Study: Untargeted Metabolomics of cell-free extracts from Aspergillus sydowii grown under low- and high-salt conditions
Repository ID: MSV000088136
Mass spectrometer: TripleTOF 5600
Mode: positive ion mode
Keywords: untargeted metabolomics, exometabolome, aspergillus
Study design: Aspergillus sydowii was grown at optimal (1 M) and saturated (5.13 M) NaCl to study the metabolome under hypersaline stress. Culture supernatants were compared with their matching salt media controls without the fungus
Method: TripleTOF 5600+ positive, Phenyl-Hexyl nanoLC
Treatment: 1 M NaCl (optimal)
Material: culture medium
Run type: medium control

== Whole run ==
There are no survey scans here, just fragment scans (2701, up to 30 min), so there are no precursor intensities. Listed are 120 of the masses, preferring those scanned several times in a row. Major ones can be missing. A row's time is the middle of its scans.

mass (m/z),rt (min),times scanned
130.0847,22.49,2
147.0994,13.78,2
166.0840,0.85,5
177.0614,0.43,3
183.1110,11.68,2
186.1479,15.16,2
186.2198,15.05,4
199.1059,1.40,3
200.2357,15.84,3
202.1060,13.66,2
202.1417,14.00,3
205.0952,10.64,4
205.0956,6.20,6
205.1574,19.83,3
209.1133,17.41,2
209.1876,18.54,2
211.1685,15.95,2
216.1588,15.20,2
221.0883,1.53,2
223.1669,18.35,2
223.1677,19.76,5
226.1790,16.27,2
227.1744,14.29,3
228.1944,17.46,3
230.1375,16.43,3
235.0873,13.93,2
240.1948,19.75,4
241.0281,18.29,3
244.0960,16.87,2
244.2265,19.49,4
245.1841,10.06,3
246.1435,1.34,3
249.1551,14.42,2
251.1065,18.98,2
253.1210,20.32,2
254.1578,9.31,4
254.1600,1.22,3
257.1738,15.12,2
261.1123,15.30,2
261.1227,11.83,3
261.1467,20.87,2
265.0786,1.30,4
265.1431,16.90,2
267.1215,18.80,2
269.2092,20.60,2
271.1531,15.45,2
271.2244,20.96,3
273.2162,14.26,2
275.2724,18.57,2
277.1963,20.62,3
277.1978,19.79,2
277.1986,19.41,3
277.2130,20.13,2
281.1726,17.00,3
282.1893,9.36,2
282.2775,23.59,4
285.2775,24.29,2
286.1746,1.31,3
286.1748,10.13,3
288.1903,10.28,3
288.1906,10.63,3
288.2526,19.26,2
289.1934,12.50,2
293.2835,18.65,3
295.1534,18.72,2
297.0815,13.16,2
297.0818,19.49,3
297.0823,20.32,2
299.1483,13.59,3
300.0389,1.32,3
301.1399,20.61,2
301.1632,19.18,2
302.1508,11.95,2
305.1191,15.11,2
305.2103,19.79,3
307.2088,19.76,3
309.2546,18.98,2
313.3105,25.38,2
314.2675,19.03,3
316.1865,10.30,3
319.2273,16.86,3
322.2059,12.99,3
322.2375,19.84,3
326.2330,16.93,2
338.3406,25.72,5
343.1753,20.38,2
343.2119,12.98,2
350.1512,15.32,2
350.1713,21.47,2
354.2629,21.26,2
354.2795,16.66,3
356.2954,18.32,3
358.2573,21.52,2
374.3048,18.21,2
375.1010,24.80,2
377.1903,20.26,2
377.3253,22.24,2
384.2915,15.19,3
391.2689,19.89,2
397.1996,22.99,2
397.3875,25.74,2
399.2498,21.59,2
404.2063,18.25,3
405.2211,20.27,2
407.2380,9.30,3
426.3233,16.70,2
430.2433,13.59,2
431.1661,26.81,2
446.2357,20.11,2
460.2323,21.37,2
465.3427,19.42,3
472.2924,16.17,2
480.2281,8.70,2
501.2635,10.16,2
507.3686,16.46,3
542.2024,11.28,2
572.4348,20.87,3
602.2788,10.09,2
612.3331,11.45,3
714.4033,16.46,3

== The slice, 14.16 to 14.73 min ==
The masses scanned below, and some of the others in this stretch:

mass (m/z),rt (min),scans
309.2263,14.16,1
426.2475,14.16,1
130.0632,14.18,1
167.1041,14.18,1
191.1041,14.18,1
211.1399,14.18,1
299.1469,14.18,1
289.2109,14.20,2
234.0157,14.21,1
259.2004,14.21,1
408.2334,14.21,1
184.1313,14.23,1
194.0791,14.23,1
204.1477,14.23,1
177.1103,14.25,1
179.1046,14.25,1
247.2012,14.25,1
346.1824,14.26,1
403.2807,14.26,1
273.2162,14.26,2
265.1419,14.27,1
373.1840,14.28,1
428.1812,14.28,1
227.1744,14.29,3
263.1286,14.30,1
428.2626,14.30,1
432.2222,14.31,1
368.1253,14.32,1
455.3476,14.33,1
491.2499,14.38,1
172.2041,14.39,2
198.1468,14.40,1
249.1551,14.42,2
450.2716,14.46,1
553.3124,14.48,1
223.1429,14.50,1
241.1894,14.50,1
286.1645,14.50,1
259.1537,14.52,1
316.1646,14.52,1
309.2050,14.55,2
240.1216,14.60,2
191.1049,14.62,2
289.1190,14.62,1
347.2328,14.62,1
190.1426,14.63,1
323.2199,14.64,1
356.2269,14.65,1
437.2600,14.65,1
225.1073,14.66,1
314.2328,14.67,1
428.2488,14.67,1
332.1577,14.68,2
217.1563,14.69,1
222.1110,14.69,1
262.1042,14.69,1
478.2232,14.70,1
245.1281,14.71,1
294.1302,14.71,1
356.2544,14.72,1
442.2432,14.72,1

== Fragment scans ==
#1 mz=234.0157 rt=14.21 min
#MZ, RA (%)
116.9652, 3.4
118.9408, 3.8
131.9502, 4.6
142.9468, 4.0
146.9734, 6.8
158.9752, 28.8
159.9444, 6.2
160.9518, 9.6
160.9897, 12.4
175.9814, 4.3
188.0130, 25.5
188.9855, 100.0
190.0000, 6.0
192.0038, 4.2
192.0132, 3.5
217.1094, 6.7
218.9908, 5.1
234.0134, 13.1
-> Reads as inorganic or metal-containing ion.

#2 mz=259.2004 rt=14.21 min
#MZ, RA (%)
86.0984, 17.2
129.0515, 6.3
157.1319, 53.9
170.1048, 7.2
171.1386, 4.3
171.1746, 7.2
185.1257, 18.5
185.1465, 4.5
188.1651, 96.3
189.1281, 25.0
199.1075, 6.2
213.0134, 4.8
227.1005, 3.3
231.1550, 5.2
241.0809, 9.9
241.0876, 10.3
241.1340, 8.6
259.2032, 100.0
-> C13H27N2O3+; most likely C13H26N2O3 as [M+H]+. No structure assigned.

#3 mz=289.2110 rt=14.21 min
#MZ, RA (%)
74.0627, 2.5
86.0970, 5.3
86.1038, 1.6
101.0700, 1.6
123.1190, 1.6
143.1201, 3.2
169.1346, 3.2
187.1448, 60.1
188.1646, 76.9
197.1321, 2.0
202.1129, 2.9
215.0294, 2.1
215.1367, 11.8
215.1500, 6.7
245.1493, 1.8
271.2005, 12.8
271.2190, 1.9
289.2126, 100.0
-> C14H29N2O4+; most likely C14H28N2O4 as [M+H]+. No structure assigned. Likely class: Carboxylic acids and derivatives.
Fragment ions:
m/z 86.0970 C5H12N+
m/z 143.1201 C7H15N2O+
m/z 169.1346 C9H17N2O+
m/z 187.1448 C9H19N2O2+
m/z 188.1646 C10H22NO2+
m/z 271.2005 C14H27N2O3+ loss of H2O
m/z 289.2126 C14H29N2O4+ precursor

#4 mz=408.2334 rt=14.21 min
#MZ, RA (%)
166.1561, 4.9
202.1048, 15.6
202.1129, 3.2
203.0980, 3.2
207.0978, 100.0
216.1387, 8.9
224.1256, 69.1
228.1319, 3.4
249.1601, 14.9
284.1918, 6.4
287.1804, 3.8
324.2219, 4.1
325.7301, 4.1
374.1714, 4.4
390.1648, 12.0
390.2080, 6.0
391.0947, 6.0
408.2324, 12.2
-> Ion formula C20H35NNaO6+; adduct and structure open. This ion alone may not settle the call.
Fragment ions:
m/z 166.1561 C9H21NNa+
m/z 202.1048 C7H17NNaO4+
m/z 207.0978 C10H16NaO3+
m/z 224.1256 C10H19NNaO3+
m/z 324.2219 C18H30NO4+ loss of C2H5NaO2

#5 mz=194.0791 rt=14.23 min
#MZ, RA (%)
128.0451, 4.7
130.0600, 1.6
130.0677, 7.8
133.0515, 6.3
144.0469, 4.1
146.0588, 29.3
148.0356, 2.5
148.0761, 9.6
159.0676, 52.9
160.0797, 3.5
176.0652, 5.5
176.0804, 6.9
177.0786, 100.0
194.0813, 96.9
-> C10H12NO3+; most likely C10H11NO3 as [M+H]+. No structure assigned.
Fragment ions:
m/z 144.0469 C9H6NO+
m/z 148.0761 C9H10NO+ loss of CH2O2
m/z 194.0813 C10H12NO3+ precursor

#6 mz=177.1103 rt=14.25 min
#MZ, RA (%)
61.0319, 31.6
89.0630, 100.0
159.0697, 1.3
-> Best ion formula, uncertain: C8H17O4+. A better scan would help confirm this. Some main peaks are unassigned, so the spectrum may be mixed.

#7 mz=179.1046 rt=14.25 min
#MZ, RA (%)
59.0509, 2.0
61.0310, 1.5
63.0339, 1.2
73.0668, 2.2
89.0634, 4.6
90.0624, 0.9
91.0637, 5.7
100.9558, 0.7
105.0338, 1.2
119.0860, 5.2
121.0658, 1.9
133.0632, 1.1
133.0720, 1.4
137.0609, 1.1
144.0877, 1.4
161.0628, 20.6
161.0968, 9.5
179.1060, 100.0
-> C11H15O2+; most likely C11H14O2 as [M+H]+. No structure assigned.

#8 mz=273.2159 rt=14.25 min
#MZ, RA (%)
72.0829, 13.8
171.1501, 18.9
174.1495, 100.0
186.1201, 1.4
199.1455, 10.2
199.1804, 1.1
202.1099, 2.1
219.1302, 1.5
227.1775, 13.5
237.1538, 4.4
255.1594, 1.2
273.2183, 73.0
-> C14H29N2O3+; most likely C14H28N2O3 as [M+H]+. No structure assigned.
Chance of each structure for C14H28N2O3 [M+H]+:
10% CCCCOC(=O)C(NC(=O)C(N)C(C)C)C(C)C (in silico)
90% other
Fragment ions:
m/z 72.0829 C4H10N+
m/z 171.1501 C9H19N2O+
m/z 174.1495 C9H20NO2+ loss of C5H9NO
m/z 199.1455 C10H19N2O2+ loss of C4H10O
m/z 227.1775 C12H23N2O2+ loss of C2H6O
m/z 273.2183 C14H29N2O3+ precursor

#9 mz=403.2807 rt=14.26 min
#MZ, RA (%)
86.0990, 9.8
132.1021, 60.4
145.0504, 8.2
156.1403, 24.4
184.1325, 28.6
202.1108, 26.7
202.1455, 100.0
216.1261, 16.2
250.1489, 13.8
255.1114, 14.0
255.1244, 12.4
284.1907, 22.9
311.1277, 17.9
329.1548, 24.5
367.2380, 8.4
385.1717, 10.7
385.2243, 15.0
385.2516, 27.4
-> Best ion formula, uncertain: C20H39N2O6+.
Fragment ions:
m/z 132.1021 C6H14NO2+
m/z 145.0504 C6H9O4+
m/z 156.1403 C9H18NO+
m/z 184.1325 C10H18NO2+
m/z 202.1455 C10H20NO3+
m/z 216.1261 C10H18NO4+

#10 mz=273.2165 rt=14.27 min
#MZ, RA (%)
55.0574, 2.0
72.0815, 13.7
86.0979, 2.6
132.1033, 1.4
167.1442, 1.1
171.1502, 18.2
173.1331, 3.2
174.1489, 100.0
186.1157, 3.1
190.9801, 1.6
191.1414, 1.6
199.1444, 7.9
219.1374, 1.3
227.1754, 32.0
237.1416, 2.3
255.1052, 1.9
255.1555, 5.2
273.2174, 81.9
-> C14H29N2O3+; most likely C14H28N2O3 as [M+H]+. No structure assigned. Likely class: Carboxylic acids and derivatives.
Chance of each structure for C14H28N2O3 [M+H]+:
10% CCCCOC(=O)C(NC(=O)C(N)C(C)C)C(C)C (in silico)
90% other
Fragment ions:
m/z 72.0815 C4H10N+
m/z 171.1502 C9H19N2O+
m/z 174.1489 C9H20NO2+ loss of C5H9NO
m/z 199.1444 C10H19N2O2+ loss of C4H10O
m/z 227.1754 C12H23N2O2+ loss of C2H6O
m/z 273.2174 C14H29N2O3+ precursor

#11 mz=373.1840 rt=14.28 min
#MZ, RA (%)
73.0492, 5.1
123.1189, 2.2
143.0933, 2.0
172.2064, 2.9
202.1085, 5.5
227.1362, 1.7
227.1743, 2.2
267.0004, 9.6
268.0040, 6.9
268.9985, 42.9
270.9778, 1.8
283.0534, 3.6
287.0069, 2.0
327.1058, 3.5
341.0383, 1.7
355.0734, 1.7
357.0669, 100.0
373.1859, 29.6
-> Best ion formula, uncertain: C16H30NaO8+. This ion alone may not settle the call. Some main peaks are unassigned, so the spectrum may be mixed.

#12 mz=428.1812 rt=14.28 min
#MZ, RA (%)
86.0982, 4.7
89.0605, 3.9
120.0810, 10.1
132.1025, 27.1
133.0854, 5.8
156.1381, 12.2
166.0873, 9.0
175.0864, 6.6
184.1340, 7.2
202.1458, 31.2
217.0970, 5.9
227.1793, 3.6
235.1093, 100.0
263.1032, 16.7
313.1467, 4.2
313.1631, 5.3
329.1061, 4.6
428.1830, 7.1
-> Likely Asp-Phe-Phe, NC(CC(=O)O)C(=O)NC(Cc1ccccc1)C(=O)NC(Cc1ccccc1)C(=O)O or a close isomer (C22H25N3O6, [M+H]+). Likely class: Polypeptides.
Fragment ions:
m/z 86.0982 C5H12N+
m/z 120.0810 C8H10N+
m/z 132.1025 C6H14NO2+
m/z 156.1381 C9H18NO+
m/z 166.0873 C9H12NO2+
m/z 175.0864 C10H11N2O+
m/z 184.1340 C10H18NO2+
m/z 202.1458 C10H20NO3+
m/z 217.0970 C12H13N2O2+
m/z 235.1093 C12H15N2O3+
m/z 263.1032 C13H15N2O4+
m/z 313.1467 C19H21O4+
m/z 428.1830 C22H26N3O6+ precursor

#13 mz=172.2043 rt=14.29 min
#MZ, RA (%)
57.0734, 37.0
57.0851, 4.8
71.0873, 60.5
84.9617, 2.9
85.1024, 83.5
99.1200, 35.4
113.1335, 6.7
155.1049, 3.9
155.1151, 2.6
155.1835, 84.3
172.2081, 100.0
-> Ion formula C11H26N+; adduct and structure open.

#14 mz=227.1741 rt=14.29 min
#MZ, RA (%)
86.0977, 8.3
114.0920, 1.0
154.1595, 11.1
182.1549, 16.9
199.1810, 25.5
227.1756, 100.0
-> Ion formula C12H23N2O2+; adduct and structure open. Likely class: Carboxylic acids and derivatives. May be an in-source fragment.
Fragment ions:
m/z 86.0977 C5H12N+
m/z 154.1595 C10H20N+ loss of C2H3NO2
m/z 182.1549 C11H20NO+ loss of CH3NO
m/z 199.1810 C11H23N2O+ loss of CO
m/z 227.1756 C12H23N2O2+ precursor

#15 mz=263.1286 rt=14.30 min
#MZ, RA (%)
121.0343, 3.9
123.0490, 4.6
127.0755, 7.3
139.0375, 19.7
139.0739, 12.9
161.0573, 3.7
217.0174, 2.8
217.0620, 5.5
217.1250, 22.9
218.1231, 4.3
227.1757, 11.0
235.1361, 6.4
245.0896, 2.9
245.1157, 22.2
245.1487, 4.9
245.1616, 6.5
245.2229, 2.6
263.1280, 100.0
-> Best ion formula, uncertain: C15H19O4+.

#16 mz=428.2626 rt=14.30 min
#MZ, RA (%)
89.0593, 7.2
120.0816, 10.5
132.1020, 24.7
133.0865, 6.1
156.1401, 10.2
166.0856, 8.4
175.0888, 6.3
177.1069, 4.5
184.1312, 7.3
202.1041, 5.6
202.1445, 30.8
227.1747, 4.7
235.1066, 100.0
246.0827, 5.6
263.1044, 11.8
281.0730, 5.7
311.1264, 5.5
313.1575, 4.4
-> Best ion formula, uncertain: C22H38NO7+. The call may need more than this one scan.
Fragment ions:
m/z 89.0593 C4H9O2+
m/z 133.0865 C6H13O3+
m/z 156.1401 C9H18NO+
m/z 166.0856 C9H12NO2+
m/z 202.1445 C10H20NO3+

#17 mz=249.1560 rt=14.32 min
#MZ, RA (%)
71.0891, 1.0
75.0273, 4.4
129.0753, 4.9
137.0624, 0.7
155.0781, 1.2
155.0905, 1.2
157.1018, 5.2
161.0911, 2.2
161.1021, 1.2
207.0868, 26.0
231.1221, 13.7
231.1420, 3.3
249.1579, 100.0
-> Ion formula C12H22N2NaO2+; adduct and structure open. This ion alone may not settle the call.

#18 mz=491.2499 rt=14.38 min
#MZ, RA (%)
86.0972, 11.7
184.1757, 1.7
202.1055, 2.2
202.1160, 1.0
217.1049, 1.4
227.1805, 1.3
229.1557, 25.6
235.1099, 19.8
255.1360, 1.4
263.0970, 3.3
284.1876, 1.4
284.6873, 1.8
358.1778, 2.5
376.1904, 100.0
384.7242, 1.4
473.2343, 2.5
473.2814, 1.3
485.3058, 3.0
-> C24H35N4O7+; most likely C24H34N4O7 as [M+H]+. No structure assigned.
Chance of each structure for C24H34N4O7 [M+H]+:
7% CC(C)CC(NC(=O)C(Cc1ccccc1)NC(=O)C(N)CC(=O)O)C(=O)N1CCCC1C(=O)O (in silico)
6% CCC(C)C(NC(=O)C(Cc1ccccc1)NC(=O)C(N)CC(=O)O)C(=O)N1CCCC1C(=O)O (in silico)
87% other
Fragment ions:
m/z 86.0972 C5H12N+
m/z 229.1557 C11H21N2O3+
m/z 235.1099 C12H15N2O3+
m/z 376.1904 C19H26N3O5+

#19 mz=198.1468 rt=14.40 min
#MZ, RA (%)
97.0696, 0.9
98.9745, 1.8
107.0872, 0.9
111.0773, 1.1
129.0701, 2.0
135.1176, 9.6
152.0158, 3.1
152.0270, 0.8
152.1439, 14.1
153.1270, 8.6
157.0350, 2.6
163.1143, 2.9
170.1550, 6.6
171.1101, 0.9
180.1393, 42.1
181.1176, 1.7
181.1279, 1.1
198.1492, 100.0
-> Ion formula C11H20NO2+; adduct and structure open.
Chance of each structure for C11H19NO2 [M+H]+:
15% azacyclododecane-2,12-dione, O=C1CCCCCCCCCC(=O)N1
85% other
Fragment ions:
m/z 135.1176 C10H15+ loss of CH5NO2
m/z 152.1439 C10H18N+ loss of CH2O2
m/z 153.1270 C10H17O+ loss of CH3NO
m/z 163.1143 C11H15O+ loss of H2O + NH3
m/z 170.1550 C10H20NO+ loss of CO
m/z 180.1393 C11H18NO+ loss of H2O
m/z 198.1492 C11H20NO2+ precursor

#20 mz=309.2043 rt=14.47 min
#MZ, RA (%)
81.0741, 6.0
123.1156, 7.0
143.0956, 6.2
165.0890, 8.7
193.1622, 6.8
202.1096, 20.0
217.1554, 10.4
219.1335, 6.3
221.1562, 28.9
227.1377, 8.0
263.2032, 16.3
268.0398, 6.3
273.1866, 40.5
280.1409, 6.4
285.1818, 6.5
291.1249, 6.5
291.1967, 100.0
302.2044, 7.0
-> Best ion formula, uncertain: C18H29O4+. A better scan would help confirm this.
Fragment ions:
m/z 123.1156 C9H15+
m/z 221.1562 C14H21O2+ loss of C4H8O2
m/z 263.2032 C17H27O2+ loss of CH2O2
m/z 273.1866 C18H25O2+ loss of 2 H2O
m/z 291.1967 C18H27O3+ loss of H2O

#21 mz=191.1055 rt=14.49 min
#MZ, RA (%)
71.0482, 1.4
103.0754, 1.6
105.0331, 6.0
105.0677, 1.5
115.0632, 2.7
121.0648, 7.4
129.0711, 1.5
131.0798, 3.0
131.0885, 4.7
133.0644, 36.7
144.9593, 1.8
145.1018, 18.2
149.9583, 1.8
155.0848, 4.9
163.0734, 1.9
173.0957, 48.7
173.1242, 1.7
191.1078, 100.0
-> C12H15O2+; most likely C12H14O2 as [M+H]+. No structure assigned.
Chance of each structure for C12H14O2 [M+H]+:
13% 1-phenylhexane-1,5-dione, CC(=O)CCCC(=O)c1ccccc1
87% other
Fragment ions:
m/z 105.0331 C7H5O+ loss of C5H10O
m/z 121.0648 C8H9O+ loss of C4H6O
m/z 133.0644 C9H9O+ loss of C3H6O
m/z 145.1018 C11H13+ loss of CH2O2
m/z 155.0848 C12H11+ loss of 2 H2O
m/z 173.0957 C12H13O+ loss of H2O
m/z 191.1078 C12H15O2+ precursor

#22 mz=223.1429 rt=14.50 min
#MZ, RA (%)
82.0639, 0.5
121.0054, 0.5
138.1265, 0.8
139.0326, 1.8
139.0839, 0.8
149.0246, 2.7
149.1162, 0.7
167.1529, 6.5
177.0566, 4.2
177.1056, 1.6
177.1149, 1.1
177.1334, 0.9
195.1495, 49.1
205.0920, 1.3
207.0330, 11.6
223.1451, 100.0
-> Ion formula C12H19N2O2+; adduct and structure open.
Fragment ions:
m/z 195.1495 C11H19N2O+ loss of CO
m/z 223.1451 C12H19N2O2+ precursor

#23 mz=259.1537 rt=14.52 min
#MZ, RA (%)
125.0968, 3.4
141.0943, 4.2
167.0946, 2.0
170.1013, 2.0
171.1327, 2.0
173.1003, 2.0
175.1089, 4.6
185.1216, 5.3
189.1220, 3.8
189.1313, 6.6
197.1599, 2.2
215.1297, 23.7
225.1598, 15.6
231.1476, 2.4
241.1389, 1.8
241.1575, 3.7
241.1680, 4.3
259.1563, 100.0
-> Best ion formula, uncertain: C13H23O5+. This ion alone may not settle the call.

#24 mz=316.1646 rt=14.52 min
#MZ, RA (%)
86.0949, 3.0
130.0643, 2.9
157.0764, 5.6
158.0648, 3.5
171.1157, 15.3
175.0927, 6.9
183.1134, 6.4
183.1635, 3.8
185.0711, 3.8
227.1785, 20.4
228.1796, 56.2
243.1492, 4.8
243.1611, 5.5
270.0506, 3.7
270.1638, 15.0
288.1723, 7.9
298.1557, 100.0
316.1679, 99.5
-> C17H22N3O3+; most likely C17H21N3O3 as [M+H]+. No structure assigned.
Chance of each structure for C17H21N3O3 [M+H]+:
22% CC(C)CC1NC(=O)C2CC3(O)c4ccccc4NC3N2C1=O
5% CCC(C)C1NC(=O)C2CC3(O)c4ccccc4NC3N2C1=O (in silico)
73% other
Fragment ions:
m/z 157.0764 C10H9N2+
m/z 183.1134 C9H15N2O2+
m/z 243.1492 C15H19N2O+ loss of C2H3NO2
m/z 270.1638 C16H20N3O+ loss of CH2O2
m/z 288.1723 C16H22N3O2+ loss of CO
m/z 298.1557 C17H20N3O2+ loss of H2O
m/z 316.1679 C17H22N3O3+ precursor

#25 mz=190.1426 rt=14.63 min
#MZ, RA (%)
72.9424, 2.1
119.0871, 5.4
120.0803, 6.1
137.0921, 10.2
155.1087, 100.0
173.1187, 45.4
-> C9H20NO3+; most likely C9H16O3 as [M+NH4]+. No structure assigned.
Chance of each structure for C9H16O3 [M+NH4]+:
14% 8-oxo-nonanoic acid, CC(=O)CCCCCCC(=O)O
4% FA 9:1+1O, O=CCCCCCCCC(=O)O
82% other
Fragment ions:
m/z 119.0871 C9H11+
m/z 155.1087 C9H15O2+ loss of H2O + NH3
m/z 173.1187 C9H17O3+ loss of NH3

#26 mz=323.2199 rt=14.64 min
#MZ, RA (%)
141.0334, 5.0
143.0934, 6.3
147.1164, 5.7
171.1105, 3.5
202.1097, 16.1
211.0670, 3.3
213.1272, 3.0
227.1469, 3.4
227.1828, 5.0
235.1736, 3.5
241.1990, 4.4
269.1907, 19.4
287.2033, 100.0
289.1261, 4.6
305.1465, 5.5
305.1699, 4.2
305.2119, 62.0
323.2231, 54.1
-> C19H31O4+; most likely C19H30O4 as [M+H]+. No structure assigned.
Fragment ions:
m/z 147.1164 C11H15+
m/z 227.1828 C17H23+
m/z 241.1990 C18H25+
m/z 269.1907 C19H25O+ loss of 3 H2O
m/z 287.2033 C19H27O2+ loss of 2 H2O
m/z 305.2119 C19H29O3+ loss of H2O
m/z 323.2231 C19H31O4+ precursor

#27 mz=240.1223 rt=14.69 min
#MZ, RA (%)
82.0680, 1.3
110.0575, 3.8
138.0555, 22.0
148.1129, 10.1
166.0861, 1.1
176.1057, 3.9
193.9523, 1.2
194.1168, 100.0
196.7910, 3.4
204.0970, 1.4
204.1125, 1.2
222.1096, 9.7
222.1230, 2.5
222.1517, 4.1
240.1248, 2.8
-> C12H18NO4+; most likely C12H17NO4 as [M+H]+. No structure assigned.
Fragment ions:
m/z 138.0555 C7H8NO2+
m/z 148.1129 C10H14N+ loss of C2H4O4
m/z 194.1168 C11H16NO2+ loss of CH2O2
m/z 240.1248 C12H18NO4+ precursor

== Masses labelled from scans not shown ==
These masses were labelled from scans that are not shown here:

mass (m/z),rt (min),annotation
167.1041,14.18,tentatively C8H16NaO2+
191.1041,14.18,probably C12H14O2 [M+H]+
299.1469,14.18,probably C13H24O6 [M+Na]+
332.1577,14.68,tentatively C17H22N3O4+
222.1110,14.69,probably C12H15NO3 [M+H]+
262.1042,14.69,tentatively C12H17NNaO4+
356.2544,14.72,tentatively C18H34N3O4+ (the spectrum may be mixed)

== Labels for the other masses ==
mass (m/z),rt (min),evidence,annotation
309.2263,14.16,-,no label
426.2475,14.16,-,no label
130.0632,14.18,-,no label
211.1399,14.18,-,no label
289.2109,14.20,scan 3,probably C14H28N2O4 [M+H]+
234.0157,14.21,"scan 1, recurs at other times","probably an inorganic or metal-containing ion (perhaps background, or a peak's tail)"
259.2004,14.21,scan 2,probably C13H26N2O3 [M+H]+
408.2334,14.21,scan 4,probably C20H35NNaO6+
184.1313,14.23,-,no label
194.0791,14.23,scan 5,probably C10H11NO3 [M+H]+
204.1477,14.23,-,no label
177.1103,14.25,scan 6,tentatively C8H17O4+ (the spectrum may be mixed)
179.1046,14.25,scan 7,probably C11H14O2 [M+H]+
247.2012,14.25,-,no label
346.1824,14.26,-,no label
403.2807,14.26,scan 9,tentatively C20H39N2O6+
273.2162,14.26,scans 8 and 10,probably C14H28N2O3 [M+H]+
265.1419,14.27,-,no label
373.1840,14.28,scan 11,tentatively C16H30NaO8+ (the spectrum may be mixed)
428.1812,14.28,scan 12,"likely Asp-Phe-Phe or an isomer, C22H25N3O6 [M+H]+"
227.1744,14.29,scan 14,C12H23N2O2+
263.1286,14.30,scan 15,tentatively C15H19O4+
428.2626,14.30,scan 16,tentatively C22H38NO7+
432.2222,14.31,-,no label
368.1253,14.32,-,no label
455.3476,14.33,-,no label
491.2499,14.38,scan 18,probably C24H34N4O7 [M+H]+
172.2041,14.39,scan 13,probably C11H26N+
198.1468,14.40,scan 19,C11H20NO2+
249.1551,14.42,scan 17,probably C12H22N2NaO2+
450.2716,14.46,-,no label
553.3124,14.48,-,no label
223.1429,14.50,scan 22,C12H19N2O2+
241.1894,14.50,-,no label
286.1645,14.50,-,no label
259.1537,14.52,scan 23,tentatively C13H23O5+
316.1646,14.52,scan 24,probably C17H21N3O3 [M+H]+
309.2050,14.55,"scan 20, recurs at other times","tentatively C18H29O4+ (perhaps background, or a peak's tail)"
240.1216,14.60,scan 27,probably C12H17NO4 [M+H]+
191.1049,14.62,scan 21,probably C12H14O2 [M+H]+
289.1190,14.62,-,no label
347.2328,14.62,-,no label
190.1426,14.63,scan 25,probably C9H16O3 [M+NH4]+
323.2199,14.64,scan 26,probably C19H30O4 [M+H]+
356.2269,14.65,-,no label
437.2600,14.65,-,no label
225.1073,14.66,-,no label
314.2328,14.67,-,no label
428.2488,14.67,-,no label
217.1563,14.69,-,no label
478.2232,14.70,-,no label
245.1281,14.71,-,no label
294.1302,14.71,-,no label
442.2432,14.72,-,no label